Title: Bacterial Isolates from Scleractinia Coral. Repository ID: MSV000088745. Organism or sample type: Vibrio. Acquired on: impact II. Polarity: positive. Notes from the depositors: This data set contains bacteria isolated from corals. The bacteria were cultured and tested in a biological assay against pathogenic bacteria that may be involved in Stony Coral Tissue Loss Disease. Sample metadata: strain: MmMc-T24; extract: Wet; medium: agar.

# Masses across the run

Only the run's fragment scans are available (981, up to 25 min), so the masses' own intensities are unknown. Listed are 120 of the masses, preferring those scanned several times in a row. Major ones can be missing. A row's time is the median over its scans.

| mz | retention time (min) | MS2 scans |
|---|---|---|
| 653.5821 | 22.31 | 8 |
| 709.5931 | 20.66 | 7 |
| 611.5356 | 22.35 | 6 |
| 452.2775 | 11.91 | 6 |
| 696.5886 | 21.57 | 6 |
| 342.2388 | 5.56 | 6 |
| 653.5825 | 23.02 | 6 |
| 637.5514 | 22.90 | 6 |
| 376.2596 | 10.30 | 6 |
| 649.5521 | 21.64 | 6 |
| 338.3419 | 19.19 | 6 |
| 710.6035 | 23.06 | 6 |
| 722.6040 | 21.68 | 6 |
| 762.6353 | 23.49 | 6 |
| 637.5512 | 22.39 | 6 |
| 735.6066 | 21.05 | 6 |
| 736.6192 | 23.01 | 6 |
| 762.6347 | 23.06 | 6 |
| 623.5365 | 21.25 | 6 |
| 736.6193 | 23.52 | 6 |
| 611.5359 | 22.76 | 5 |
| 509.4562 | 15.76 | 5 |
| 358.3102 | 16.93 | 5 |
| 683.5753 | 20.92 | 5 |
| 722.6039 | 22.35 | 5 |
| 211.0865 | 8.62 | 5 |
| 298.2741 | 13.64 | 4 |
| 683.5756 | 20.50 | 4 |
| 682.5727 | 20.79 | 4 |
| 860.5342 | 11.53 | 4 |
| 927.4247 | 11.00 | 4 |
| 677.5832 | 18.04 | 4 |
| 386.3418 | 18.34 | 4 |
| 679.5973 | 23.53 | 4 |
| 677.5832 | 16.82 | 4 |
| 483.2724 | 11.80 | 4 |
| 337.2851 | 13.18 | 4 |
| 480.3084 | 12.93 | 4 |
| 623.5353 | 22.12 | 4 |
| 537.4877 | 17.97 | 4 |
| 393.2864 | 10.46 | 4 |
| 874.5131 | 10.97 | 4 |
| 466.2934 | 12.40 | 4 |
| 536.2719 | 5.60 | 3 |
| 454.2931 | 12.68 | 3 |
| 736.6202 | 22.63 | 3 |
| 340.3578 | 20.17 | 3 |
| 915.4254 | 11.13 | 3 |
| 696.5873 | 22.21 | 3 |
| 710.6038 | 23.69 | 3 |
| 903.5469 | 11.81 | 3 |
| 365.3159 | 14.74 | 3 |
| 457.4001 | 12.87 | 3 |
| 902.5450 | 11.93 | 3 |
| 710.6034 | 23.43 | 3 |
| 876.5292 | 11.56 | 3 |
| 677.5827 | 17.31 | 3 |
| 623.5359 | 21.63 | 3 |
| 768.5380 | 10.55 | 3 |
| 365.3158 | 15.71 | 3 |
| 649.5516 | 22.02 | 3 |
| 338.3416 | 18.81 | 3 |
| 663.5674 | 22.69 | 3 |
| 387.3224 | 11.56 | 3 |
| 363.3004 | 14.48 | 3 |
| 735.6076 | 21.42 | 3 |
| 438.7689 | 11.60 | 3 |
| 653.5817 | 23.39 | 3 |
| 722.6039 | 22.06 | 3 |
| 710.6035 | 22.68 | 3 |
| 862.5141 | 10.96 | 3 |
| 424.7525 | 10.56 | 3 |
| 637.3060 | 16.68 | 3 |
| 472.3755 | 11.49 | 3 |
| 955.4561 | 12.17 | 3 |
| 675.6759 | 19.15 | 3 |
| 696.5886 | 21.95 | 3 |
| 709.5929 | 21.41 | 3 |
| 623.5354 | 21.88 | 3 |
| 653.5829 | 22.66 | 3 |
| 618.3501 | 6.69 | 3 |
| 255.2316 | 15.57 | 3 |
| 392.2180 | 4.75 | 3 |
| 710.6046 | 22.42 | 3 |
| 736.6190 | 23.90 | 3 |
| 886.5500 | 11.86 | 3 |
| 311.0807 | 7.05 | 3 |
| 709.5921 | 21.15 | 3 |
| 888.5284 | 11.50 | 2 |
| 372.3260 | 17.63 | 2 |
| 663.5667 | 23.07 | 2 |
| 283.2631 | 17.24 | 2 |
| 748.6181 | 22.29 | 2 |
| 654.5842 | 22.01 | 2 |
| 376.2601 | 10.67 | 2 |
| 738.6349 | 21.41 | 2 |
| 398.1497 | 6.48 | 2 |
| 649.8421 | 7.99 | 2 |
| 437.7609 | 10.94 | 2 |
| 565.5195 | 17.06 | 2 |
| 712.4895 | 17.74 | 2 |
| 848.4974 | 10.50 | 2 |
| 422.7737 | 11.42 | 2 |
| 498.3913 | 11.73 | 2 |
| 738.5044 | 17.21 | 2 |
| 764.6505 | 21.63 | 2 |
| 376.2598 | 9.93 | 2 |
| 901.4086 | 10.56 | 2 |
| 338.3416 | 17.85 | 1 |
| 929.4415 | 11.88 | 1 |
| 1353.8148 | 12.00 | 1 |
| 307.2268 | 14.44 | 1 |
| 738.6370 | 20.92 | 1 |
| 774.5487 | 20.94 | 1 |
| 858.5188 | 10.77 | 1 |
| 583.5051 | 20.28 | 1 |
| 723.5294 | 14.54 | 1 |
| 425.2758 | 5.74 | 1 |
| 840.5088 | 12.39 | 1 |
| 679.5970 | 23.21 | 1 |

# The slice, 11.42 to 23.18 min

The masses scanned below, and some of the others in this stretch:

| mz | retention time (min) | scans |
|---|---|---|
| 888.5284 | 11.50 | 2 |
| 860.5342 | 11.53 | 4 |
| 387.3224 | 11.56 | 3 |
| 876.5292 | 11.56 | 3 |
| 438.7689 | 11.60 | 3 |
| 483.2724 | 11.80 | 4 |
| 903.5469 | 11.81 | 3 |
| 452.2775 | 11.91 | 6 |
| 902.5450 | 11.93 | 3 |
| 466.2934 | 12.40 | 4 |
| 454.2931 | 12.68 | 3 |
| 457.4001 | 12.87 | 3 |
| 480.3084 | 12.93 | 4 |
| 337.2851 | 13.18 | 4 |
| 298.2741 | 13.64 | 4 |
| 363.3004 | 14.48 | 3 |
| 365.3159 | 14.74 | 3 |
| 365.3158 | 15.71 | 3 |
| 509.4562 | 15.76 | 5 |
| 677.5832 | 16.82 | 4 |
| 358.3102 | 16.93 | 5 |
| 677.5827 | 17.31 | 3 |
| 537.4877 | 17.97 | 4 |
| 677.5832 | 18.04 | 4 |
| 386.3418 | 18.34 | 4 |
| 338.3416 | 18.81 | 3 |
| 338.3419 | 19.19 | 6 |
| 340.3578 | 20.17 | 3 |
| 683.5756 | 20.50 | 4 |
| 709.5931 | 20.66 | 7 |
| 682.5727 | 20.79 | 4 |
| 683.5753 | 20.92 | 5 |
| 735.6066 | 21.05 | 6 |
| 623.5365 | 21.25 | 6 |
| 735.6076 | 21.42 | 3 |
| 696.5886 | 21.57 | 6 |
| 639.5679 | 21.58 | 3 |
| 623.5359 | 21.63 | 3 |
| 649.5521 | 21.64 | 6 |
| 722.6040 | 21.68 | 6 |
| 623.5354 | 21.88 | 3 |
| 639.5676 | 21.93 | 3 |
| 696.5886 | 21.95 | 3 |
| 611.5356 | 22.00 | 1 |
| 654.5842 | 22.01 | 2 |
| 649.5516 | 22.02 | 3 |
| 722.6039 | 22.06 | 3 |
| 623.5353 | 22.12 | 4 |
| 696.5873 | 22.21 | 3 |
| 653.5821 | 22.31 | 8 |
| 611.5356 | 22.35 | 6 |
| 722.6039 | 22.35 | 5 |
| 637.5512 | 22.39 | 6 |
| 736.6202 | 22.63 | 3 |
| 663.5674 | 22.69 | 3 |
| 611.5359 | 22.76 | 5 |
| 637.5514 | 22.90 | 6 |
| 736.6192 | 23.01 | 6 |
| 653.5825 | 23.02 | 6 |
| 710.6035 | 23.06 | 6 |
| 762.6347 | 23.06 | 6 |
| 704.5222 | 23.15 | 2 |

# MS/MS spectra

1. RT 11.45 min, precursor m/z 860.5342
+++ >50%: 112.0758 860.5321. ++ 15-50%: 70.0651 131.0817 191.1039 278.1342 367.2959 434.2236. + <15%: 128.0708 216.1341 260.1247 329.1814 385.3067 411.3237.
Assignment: Tentative composition C40H74N7O13+. Estimated probability 0.65.
Structure candidates for C40H73N7O13 [M+H]+, most likely first: CCCCCCCCCCCCCCCC(=O)NC(CCCN(O)C(C)=O)C(=O)NC(CCCN(O)C(C)=O)C(=O)NC(CO)C(=O)NC(CCCN(O)C(C)=O)C(=O)O (in silico): 11% | CCCCCCCCCCCCCCCC(=O)N(O)CCCC(NC(C)=O)C(=O)NC(CCCN(O)C(C)=O)C(=O)NC(CO)C(=O)NC(CCCN(O)C(C)=O)C(=O)O (in silico): 4% | other: 85%
Fragment ions: m/z 70.0651 C4H8N+ | m/z 112.0758 C6H10NO+ | m/z 128.0708 C6H10NO2+ | m/z 131.0817 C5H11N2O2+ | m/z 191.1039 C8H11N6+ | m/z 216.1341 C9H18N3O3+ | m/z 278.1342 C10H20N3O6+ | m/z 367.2959 C21H39N2O3+ | m/z 411.3237 C24H39N6+ | m/z 860.5321 C40H74N7O13+ (precursor)

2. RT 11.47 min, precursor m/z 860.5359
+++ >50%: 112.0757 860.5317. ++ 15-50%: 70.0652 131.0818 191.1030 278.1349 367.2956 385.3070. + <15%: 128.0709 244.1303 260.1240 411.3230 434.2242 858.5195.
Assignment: Tentative composition C40H74N7O13+. Estimated probability 0.65.
Structure candidates for C40H73N7O13 [M+H]+, most likely first: CCCCCCCCCCCCCCCC(=O)NC(CCCN(O)C(C)=O)C(=O)NC(CCCN(O)C(C)=O)C(=O)NC(CO)C(=O)NC(CCCN(O)C(C)=O)C(=O)O (in silico): 11% | CCCCCCCCCCCCCCCC(=O)N(O)CCCC(NC(C)=O)C(=O)NC(CCCN(O)C(C)=O)C(=O)NC(CO)C(=O)NC(CCCN(O)C(C)=O)C(=O)O (in silico): 4% | other: 85%
Fragment ions: m/z 70.0652 C4H8N+ | m/z 112.0757 C6H10NO+ | m/z 128.0709 C6H10NO2+ | m/z 131.0818 C5H11N2O2+ | m/z 244.1303 C11H14N7+ | m/z 260.1240 C10H18N3O5+ | m/z 367.2956 C21H39N2O3+ | m/z 860.5317 C40H74N7O13+ (precursor)

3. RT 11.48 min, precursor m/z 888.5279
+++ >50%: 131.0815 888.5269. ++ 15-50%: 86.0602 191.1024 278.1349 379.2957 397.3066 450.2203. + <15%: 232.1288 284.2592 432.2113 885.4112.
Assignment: Tentative composition C41H74N7O14+. Estimated probability 0.55.
Fragment ions: m/z 86.0602 C4H8NO+ | m/z 131.0815 C5H11N2O2+ | m/z 191.1024 C7H15N2O4+ | m/z 232.1288 C9H18N3O4+ | m/z 284.2592 C17H34NO2+ | m/z 379.2957 C22H39N2O3+ | m/z 888.5269 C41H74N7O14+ (precursor)

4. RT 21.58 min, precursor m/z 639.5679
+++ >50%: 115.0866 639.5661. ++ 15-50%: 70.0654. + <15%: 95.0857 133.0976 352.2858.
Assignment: C38H75N2O5+; most likely C38H74N2O5 as [M+H]+. No structure assigned. Estimated probability 0.98.
Structure candidates for C38H74N2O5 [M+H]+, most likely first: CCCCCCCCCCCCCCCCC(=O)OC(CCCCCCCCCCCCC)CC(=O)NC(CCCN)C(=O)O (in silico): 8% | CCCCCCCCCCCCCCCCC(=O)OC(CCCCCCCC)CCCCCCC(=O)NC(CCCN)C(=O)O: 3% | CC(C)CCCCCCCCCCCCCC(=O)OC(CCCCCCCCCCC(C)C)CC(=O)NC(CCCN)C(=O)O (in silico): 3% | other: 86%
Fragment ions: m/z 70.0654 C4H8N+ | m/z 115.0866 C5H11N2O+ | m/z 133.0976 C5H13N2O2+ | m/z 352.2858 C21H38NO3+ | m/z 639.5661 C38H75N2O5+ (precursor)

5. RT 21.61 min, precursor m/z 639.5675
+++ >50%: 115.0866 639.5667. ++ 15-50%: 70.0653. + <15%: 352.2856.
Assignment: C38H75N2O5+; most likely C38H74N2O5 as [M+H]+. No structure assigned. Estimated probability 0.97. Likely class: Carboxylic acids and derivatives.
Structure candidates for C38H74N2O5 [M+H]+, most likely first: CCCCCCCCCCCCCCCCC(=O)OC(CCCCCCCCCCCCC)CC(=O)NC(CCCN)C(=O)O (in silico): 8% | CCCCCCCCCCCCCCCCC(=O)OC(CCCCCCCC)CCCCCCC(=O)NC(CCCN)C(=O)O: 3% | CC(C)CCCCCCCCCCCCCC(=O)OC(CCCCCCCCCCC(C)C)CC(=O)NC(CCCN)C(=O)O (in silico): 3% | other: 86%
Fragment ions: m/z 70.0653 C4H8N+ | m/z 115.0866 C5H11N2O+ | m/z 352.2856 C21H38NO3+ | m/z 639.5667 C38H75N2O5+ (precursor)

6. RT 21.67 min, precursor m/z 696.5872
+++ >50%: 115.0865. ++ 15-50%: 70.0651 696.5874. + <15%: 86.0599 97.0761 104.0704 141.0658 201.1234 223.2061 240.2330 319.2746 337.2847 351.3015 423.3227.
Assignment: Tentative composition C40H78N3O6+. Estimated probability 0.64.
Fragment ions: m/z 70.0651 C4H8N+ | m/z 104.0704 C4H10NO2+ | m/z 115.0865 C5H11N2O+ | m/z 141.0658 C6H9N2O2+ | m/z 201.1234 C9H17N2O3+ | m/z 319.2746 C20H35N2O+ | m/z 337.2847 C20H37N2O2+ | m/z 696.5874 C40H78N3O6+ (precursor)

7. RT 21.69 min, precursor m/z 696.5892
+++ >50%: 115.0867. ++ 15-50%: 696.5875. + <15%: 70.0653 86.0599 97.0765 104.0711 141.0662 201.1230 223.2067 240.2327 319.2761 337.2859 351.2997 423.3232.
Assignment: Tentative composition C40H78N3O6+. Estimated probability 0.64.
Fragment ions: m/z 70.0653 C4H8N+ | m/z 104.0711 C4H10NO2+ | m/z 115.0867 C5H11N2O+ | m/z 141.0662 C6H9N2O2+ | m/z 201.1230 C9H17N2O3+ | m/z 337.2859 C20H37N2O2+ | m/z 696.5875 C40H78N3O6+ (precursor)

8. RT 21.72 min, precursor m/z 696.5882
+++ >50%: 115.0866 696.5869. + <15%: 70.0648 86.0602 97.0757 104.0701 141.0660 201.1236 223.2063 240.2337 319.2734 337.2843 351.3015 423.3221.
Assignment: Tentative composition C40H78N3O6+. Estimated probability 0.64.
Fragment ions: m/z 70.0648 C4H8N+ | m/z 115.0866 C5H11N2O+ | m/z 141.0660 C6H9N2O2+ | m/z 319.2734 C20H35N2O+ | m/z 337.2843 C20H37N2O2+ | m/z 696.5869 C40H78N3O6+ (precursor)

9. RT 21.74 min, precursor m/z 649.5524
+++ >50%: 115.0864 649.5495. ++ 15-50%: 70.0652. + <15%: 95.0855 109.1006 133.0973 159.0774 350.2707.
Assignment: C39H73N2O5+; most likely C39H72N2O5 as [M+H]+. No structure assigned. Estimated probability 0.92.
Structure candidates for C39H72N2O5 [M+H]+, most likely first: CCCCCCC=CCCCCCCCC(=O)OC(C=CCCCCCCCC)CCCCCCC(=O)NC(CCCN)C(=O)O: 6% | CCCCCC=CCC=CCCCCCCCC(=O)OC(CCCCCCCC)CCCCCCC(=O)NC(CCCN)C(=O)O: 6% | other: 88%
Fragment ions: m/z 70.0652 C4H8N+ | m/z 95.0855 C7H11+ | m/z 115.0864 C5H11N2O+ | m/z 133.0973 C5H13N2O2+ | m/z 649.5495 C39H73N2O5+ (precursor)

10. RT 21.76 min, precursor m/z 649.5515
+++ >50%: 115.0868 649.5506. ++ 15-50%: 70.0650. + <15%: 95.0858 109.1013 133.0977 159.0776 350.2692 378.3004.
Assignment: C39H73N2O5+; most likely C39H72N2O5 as [M+H]+. No structure assigned. Estimated probability 0.92.
Structure candidates for C39H72N2O5 [M+H]+, most likely first: CCCCCCC=CCCCCCCCC(=O)OC(C=CCCCCCCCC)CCCCCCC(=O)NC(CCCN)C(=O)O: 6% | CCCCCC=CCC=CCCCCCCCC(=O)OC(CCCCCCCC)CCCCCCC(=O)NC(CCCN)C(=O)O: 6% | other: 88%
Fragment ions: m/z 70.0650 C4H8N+ | m/z 115.0868 C5H11N2O+ | m/z 133.0977 C5H13N2O2+ | m/z 378.3004 C23H40NO3+ | m/z 649.5506 C39H73N2O5+ (precursor)

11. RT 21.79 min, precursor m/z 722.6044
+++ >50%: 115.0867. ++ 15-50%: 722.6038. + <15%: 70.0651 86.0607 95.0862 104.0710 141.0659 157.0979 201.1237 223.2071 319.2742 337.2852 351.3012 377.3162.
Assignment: Formula candidates: C42H80N3O6+, score 0.20. Low-mass fragments fit 141.0659 C6H9N2O2+, 115.0867 C5H11N2O+, 70.0651 C4H8N+.

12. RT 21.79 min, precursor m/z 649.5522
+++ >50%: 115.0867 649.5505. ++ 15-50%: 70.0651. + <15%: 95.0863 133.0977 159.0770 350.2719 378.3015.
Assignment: C39H73N2O5+; most likely C39H72N2O5 as [M+H]+. No structure assigned. Estimated probability 0.92.
Structure candidates for C39H72N2O5 [M+H]+, most likely first: CCCCCCC=CCCCCCCCC(=O)OC(C=CCCCCCCCC)CCCCCCC(=O)NC(CCCN)C(=O)O: 6% | CCCCCC=CCC=CCCCCCCCC(=O)OC(CCCCCCCC)CCCCCCC(=O)NC(CCCN)C(=O)O: 6% | other: 88%
Fragment ions: m/z 70.0651 C4H8N+ | m/z 95.0863 C7H11+ | m/z 115.0867 C5H11N2O+ | m/z 133.0977 C5H13N2O2+ | m/z 649.5505 C39H73N2O5+ (precursor)

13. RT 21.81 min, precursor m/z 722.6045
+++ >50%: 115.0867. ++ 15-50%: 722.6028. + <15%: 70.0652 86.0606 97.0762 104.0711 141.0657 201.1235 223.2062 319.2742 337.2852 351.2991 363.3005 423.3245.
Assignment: Formula candidates: C42H80N3O6+, score 0.13. Low-mass fragments fit 141.0657 C6H9N2O2+, 115.0867 C5H11N2O+, 70.0652 C4H8N+.

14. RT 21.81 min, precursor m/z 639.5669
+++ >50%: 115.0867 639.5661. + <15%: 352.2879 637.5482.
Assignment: C38H75N2O5+; most likely C38H74N2O5 as [M+H]+. No structure assigned. Estimated probability 0.92. Likely class: Carboxylic acids and derivatives.
Structure candidates for C38H74N2O5 [M+H]+, most likely first: CCCCCCCCCCCCCCCCC(=O)OC(CCCCCCCCCCCCC)CC(=O)NC(CCCN)C(=O)O (in silico): 8% | CCCCCCCCCCCCCCCCC(=O)OC(CCCCCCCC)CCCCCCC(=O)NC(CCCN)C(=O)O: 3% | CC(C)CCCCCCCCCCCCCC(=O)OC(CCCCCCCCCCC(C)C)CC(=O)NC(CCCN)C(=O)O (in silico): 3% | other: 86%
Fragment ions: m/z 115.0867 C5H11N2O+ | m/z 639.5661 C38H75N2O5+ (precursor)

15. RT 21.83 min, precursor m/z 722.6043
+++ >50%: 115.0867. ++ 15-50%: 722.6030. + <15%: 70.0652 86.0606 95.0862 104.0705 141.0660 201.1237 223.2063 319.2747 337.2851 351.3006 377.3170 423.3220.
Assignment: Formula candidates: C42H80N3O6+, score 0.14. Low-mass fragments fit 141.0660 C6H9N2O2+, 115.0867 C5H11N2O+, 70.0652 C4H8N+.

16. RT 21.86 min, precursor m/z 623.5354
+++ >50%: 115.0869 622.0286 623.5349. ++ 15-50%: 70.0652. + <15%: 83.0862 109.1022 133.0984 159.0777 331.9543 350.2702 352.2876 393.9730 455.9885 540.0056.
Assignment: Tentative composition C37H71N2O5+. This spectrum alone may not be enough to confirm it. Estimated probability 0.74.
Structure candidates for C37H70N2O5 [M+H]+, most likely first: CCCCCCC=CCCCCCCCC(=O)OC(CCCCCCCCCCCCC)CC(=O)NC(CCCN)C(=O)O (in silico): 7% | CCCCCCC=CCCCCCCCC(=O)OC(CCCCCCCC)CCCCCCC(=O)NC(CCCN)C(=O)O: 6% | other: 87%
Fragment ions: m/z 70.0652 C4H8N+ | m/z 115.0869 C5H11N2O+ | m/z 350.2702 C21H36NO3+ | m/z 623.5349 C37H71N2O5+ (precursor)

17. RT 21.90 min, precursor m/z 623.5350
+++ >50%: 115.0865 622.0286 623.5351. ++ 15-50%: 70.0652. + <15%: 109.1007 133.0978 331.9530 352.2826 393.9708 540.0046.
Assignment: Low-mass fragments fit 115.0865 C5H11N2O+, 70.0652 C4H8N+. Commonly read as 70.0652 (proline immonium), though other structures fit.

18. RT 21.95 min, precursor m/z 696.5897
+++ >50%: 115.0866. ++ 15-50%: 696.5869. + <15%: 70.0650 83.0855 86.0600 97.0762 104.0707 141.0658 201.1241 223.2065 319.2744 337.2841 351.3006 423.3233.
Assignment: Tentative composition C40H78N3O6+. Estimated probability 0.64.
Fragment ions: m/z 70.0650 C4H8N+ | m/z 115.0866 C5H11N2O+ | m/z 141.0658 C6H9N2O2+ | m/z 319.2744 C20H35N2O+ | m/z 337.2841 C20H37N2O2+ | m/z 696.5869 C40H78N3O6+ (precursor)

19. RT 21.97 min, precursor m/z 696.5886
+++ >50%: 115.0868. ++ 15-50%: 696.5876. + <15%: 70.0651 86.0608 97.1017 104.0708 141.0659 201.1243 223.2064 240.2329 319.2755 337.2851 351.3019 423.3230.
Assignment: Tentative composition C40H78N3O6+. Estimated probability 0.64.
Fragment ions: m/z 70.0651 C4H8N+ | m/z 104.0708 C4H10NO2+ | m/z 115.0868 C5H11N2O+ | m/z 141.0659 C6H9N2O2+ | m/z 201.1243 C9H17N2O3+ | m/z 319.2755 C20H35N2O+ | m/z 337.2851 C20H37N2O2+ | m/z 696.5876 C40H78N3O6+ (precursor)

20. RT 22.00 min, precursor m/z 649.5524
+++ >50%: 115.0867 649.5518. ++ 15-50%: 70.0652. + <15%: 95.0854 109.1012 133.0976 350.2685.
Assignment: C39H73N2O5+; most likely C39H72N2O5 as [M+H]+. No structure assigned. Estimated probability 0.92.
Structure candidates for C39H72N2O5 [M+H]+, most likely first: CCCCCCC=CCCCCCCCC(=O)OC(C=CCCCCCCCC)CCCCCCC(=O)NC(CCCN)C(=O)O: 6% | CCCCCC=CCC=CCCCCCCCC(=O)OC(CCCCCCCC)CCCCCCC(=O)NC(CCCN)C(=O)O: 6% | other: 88%
Fragment ions: m/z 70.0652 C4H8N+ | m/z 95.0854 C7H11+ | m/z 115.0867 C5H11N2O+ | m/z 133.0976 C5H13N2O2+ | m/z 649.5518 C39H73N2O5+ (precursor)

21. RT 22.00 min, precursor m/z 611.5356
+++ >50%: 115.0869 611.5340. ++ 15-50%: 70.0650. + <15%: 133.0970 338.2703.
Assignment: [M+H]+ of C36H70N2O5; a weak lead is 5-amino-2-(9-decanoyloxyhenicosanoylamino)pentanoic acid, CCCCCCCCCCCCC(CCCCCCCC(=O)NC(CCCN)C(=O)O)OC(=O)CCCCCCCCC or something close to it. Estimated probability 0.51.
Structure candidates for C36H70N2O5 [M+H]+, most likely first: 5-amino-2-(9-decanoyloxyhenicosanoylamino)pentanoic acid, CCCCCCCCCCCCC(CCCCCCCC(=O)NC(CCCN)C(=O)O)OC(=O)CCCCCCCCC: 21% | 5-amino-2-(7-henicosanoyloxydecanoylamino)pentanoic acid, CCCCCCCCCCCCCCCCCCCCC(=O)OC(CCC)CCCCCC(=O)NC(CCCN)C(=O)O: 10% | 5-amino-2-(9-undecanoyloxyicosanoylamino)pentanoic acid, CCCCCCCCCCCC(CCCCCCCC(=O)NC(CCCN)C(=O)O)OC(=O)CCCCCCCCCC: 9% | 5-amino-2-(9-dodecanoyloxynonadecanoylamino)pentanoic acid, CCCCCCCCCCCC(=O)OC(CCCCCCCCCC)CCCCCCCC(=O)NC(CCCN)C(=O)O: 8% | 5-amino-2-(9-tridecanoyloxyoctadecanoylamino)pentanoic acid, CCCCCCCCCCCCC(=O)OC(CCCCCCCCC)CCCCCCCC(=O)NC(CCCN)C(=O)O: 7% | other: 45%
Fragment ions: m/z 70.0650 C4H8N+ | m/z 115.0869 C5H11N2O+ | m/z 133.0970 C5H13N2O2+ | m/z 611.5340 C36H71N2O5+ (precursor)

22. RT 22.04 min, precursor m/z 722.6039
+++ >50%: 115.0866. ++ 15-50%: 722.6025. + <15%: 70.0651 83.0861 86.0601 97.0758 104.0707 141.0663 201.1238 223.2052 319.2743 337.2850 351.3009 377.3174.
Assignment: Formula candidates: C42H80N3O6+, score 0.20. Low-mass fragments fit 141.0663 C6H9N2O2+, 115.0866 C5H11N2O+, 70.0651 C4H8N+.

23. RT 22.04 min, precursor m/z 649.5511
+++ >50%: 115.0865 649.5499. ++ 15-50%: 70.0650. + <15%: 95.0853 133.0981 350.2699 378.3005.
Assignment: C39H73N2O5+; most likely C39H72N2O5 as [M+H]+. No structure assigned. Estimated probability 0.92.
Structure candidates for C39H72N2O5 [M+H]+, most likely first: CCCCCCC=CCCCCCCCC(=O)OC(C=CCCCCCCCC)CCCCCCC(=O)NC(CCCN)C(=O)O: 6% | CCCCCC=CCC=CCCCCCCCC(=O)OC(CCCCCCCC)CCCCCCC(=O)NC(CCCN)C(=O)O: 6% | other: 88%
Fragment ions: m/z 70.0650 C4H8N+ | m/z 115.0865 C5H11N2O+ | m/z 133.0981 C5H13N2O2+ | m/z 649.5499 C39H73N2O5+ (precursor)

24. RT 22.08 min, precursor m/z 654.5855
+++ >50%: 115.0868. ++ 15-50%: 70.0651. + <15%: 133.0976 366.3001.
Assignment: [M+H]+ of C39H76N2O5; a weak lead is 5-amino-2-(9-decanoyloxytetracosanoylamino)pentanoic acid, CCCCCCCCCCCCCCCC(CCCCCCCC(=O)NC(CCCN)C(=O)O)OC(=O)CCCCCCCCC or something close to it. Estimated probability 0.52. Likely class: Carboxylic acids and derivatives. What was isolated is the M+1 isotope of that ion.

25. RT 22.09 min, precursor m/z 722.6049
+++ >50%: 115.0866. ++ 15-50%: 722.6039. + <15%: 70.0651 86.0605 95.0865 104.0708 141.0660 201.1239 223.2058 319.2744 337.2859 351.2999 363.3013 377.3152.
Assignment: Low-mass fragments fit 141.0660 C6H9N2O2+, 115.0866 C5H11N2O+, 70.0651 C4H8N+.

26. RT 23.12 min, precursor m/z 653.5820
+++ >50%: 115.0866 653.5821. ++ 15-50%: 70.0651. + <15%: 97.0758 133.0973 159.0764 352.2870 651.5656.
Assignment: Ion formula C39H77N2O5+; adduct and structure open. Estimated probability 1.00.
Fragment ions: m/z 70.0651 C4H8N+ | m/z 115.0866 C5H11N2O+ | m/z 133.0973 C5H13N2O2+ | m/z 159.0764 C6H11N2O3+ | m/z 653.5821 C39H77N2O5+ (precursor)

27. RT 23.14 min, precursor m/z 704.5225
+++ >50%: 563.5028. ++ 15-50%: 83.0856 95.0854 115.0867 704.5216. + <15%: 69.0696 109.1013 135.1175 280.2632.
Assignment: PE 33:1, C38H74NO8P, [M+H]+; phosphatidylethanolamine by its class-specific fragments.
Fragment ions: m/z 69.0696 C5H9+ | m/z 83.0856 C6H11+ | m/z 95.0854 C7H11+ | m/z 109.1013 C8H13+ | m/z 135.1175 C10H15+ | m/z 280.2632 C18H34NO+ | m/z 563.5028 C36H67O4+ | m/z 704.5216 C38H75NO8P+ (precursor)

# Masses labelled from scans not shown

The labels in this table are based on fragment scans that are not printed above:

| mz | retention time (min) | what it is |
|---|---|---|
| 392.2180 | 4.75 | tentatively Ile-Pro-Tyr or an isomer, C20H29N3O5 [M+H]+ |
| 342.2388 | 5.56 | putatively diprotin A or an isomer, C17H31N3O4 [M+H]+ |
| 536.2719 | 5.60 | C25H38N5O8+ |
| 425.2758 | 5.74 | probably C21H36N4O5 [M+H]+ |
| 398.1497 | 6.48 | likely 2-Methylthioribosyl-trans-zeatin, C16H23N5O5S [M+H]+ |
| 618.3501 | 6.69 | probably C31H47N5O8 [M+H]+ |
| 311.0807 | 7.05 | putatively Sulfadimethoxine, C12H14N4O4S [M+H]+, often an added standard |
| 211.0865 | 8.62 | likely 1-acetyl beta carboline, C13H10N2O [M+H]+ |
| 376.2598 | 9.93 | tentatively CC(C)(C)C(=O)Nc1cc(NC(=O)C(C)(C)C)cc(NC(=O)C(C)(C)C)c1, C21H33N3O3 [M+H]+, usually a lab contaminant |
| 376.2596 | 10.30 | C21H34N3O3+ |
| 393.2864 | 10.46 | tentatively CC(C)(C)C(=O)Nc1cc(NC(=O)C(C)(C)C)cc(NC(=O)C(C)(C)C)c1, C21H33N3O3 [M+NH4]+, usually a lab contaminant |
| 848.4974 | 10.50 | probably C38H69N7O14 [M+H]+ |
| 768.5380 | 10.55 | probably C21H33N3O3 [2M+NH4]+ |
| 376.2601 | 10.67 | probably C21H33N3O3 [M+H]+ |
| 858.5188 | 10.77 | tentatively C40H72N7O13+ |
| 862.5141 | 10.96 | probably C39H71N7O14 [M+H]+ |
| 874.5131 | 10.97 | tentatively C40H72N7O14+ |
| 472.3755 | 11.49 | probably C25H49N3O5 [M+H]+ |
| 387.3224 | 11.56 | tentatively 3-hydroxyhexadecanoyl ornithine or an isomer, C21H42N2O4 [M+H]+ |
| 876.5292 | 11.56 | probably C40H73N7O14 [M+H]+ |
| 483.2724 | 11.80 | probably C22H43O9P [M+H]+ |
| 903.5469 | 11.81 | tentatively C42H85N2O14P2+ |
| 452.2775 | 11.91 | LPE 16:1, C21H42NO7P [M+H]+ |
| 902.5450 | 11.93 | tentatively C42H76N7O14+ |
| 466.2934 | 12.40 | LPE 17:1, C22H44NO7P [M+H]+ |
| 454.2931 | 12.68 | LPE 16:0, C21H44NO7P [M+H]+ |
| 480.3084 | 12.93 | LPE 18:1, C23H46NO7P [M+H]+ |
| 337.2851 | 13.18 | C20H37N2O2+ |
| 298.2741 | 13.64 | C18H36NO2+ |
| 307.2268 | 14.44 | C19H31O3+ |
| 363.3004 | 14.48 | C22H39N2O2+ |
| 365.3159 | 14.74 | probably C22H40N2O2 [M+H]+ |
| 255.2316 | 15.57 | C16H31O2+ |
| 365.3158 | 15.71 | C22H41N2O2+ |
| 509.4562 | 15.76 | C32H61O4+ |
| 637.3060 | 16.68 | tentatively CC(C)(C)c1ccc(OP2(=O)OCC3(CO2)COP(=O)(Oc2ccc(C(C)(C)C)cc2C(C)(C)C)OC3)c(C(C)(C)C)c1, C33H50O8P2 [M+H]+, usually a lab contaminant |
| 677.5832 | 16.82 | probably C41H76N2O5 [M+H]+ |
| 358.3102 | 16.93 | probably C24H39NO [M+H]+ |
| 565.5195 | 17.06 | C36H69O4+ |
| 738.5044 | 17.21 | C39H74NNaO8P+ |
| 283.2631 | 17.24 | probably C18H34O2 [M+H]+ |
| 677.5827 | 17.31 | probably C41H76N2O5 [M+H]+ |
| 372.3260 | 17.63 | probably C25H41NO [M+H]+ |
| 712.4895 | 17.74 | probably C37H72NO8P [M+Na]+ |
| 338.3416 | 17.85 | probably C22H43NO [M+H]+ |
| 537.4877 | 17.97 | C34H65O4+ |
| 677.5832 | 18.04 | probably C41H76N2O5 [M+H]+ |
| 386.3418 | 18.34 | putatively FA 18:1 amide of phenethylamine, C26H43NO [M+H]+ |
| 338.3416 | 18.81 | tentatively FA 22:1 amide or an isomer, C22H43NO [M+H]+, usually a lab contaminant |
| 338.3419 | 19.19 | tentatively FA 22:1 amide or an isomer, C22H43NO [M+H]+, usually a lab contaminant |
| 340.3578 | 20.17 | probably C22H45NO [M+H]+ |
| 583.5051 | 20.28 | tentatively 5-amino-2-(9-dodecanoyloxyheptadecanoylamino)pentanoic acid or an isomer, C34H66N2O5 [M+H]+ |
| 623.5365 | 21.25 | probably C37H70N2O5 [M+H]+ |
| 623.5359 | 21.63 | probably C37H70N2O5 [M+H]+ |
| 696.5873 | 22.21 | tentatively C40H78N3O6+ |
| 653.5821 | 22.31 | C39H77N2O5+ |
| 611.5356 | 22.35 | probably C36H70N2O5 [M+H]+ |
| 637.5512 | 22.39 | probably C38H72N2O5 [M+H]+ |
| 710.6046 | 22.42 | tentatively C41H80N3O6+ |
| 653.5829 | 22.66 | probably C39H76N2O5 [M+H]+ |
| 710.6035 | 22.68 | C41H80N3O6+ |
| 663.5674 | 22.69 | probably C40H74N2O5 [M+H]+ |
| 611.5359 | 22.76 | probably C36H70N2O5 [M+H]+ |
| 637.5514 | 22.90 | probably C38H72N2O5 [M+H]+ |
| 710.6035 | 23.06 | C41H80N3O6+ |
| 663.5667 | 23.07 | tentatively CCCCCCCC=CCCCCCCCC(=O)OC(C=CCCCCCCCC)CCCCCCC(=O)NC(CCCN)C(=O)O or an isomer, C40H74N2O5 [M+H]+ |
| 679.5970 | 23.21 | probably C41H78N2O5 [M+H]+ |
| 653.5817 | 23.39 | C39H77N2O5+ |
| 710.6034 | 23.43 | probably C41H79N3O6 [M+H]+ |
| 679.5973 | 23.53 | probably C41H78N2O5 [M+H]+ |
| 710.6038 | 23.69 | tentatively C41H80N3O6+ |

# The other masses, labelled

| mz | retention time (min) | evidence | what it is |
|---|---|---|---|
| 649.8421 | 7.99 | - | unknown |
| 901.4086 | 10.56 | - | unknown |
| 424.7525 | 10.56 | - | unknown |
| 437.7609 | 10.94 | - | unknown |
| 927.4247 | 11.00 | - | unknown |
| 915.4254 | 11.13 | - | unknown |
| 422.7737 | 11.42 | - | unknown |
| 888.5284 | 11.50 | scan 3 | tentatively C41H74N7O14+ |
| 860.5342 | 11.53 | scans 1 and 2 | tentatively C40H74N7O13+ |
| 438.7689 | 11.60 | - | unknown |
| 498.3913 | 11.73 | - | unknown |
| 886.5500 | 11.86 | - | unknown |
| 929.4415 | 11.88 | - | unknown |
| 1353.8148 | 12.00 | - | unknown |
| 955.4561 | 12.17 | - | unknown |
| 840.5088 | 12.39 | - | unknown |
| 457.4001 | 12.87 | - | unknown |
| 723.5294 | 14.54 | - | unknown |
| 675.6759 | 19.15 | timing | probably [2M+H]+ of the molecule that gives 338.3419 (tentatively FA 22:1 amide or an isomer), usually a lab contaminant |
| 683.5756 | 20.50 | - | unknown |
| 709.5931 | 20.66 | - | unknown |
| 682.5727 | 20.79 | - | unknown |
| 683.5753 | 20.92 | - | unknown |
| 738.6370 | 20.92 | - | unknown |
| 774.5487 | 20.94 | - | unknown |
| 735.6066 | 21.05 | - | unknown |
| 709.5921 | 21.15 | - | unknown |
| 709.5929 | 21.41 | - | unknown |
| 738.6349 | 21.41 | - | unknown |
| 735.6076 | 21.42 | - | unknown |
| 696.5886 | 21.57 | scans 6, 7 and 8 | tentatively C40H78N3O6+ |
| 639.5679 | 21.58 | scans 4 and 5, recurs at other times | probably C38H74N2O5 [M+H]+ (perhaps background, or a peak's tail) |
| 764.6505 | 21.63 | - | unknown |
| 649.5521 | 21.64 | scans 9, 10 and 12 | probably C39H72N2O5 [M+H]+ |
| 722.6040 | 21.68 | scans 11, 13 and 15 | unknown |
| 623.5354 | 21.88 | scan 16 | tentatively C37H71N2O5+ |
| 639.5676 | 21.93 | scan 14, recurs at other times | probably C38H74N2O5 [M+H]+ (perhaps background, or a peak's tail) |
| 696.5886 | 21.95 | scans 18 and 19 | tentatively C40H78N3O6+ |
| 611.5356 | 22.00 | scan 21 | tentatively 5-amino-2-(9-decanoyloxyhenicosanoylamino)pentanoic acid or an isomer, C36H70N2O5 [M+H]+ |
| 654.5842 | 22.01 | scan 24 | perhaps an isotope peak of C39H77N2O5+ |
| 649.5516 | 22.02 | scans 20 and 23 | probably C39H72N2O5 [M+H]+ |
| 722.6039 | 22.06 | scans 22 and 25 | unknown |
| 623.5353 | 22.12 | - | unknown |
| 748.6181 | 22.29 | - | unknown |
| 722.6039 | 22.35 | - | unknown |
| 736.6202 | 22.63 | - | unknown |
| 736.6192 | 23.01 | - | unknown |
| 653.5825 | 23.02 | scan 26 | C39H77N2O5+ |
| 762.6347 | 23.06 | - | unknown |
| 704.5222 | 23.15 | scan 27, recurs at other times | PE 33:1, C38H74NO8P [M+H]+ (perhaps background, or a peak's tail) |
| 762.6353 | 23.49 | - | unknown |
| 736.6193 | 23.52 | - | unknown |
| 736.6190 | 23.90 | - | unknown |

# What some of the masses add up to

- At 19.19 min, 2 masses probably come from one molecule, tentatively FA 22:1 amide or an isomer (C22H43NO), usually a lab contaminant: 338.3419 [M+H]+ and 675.6759 [2M+H]+.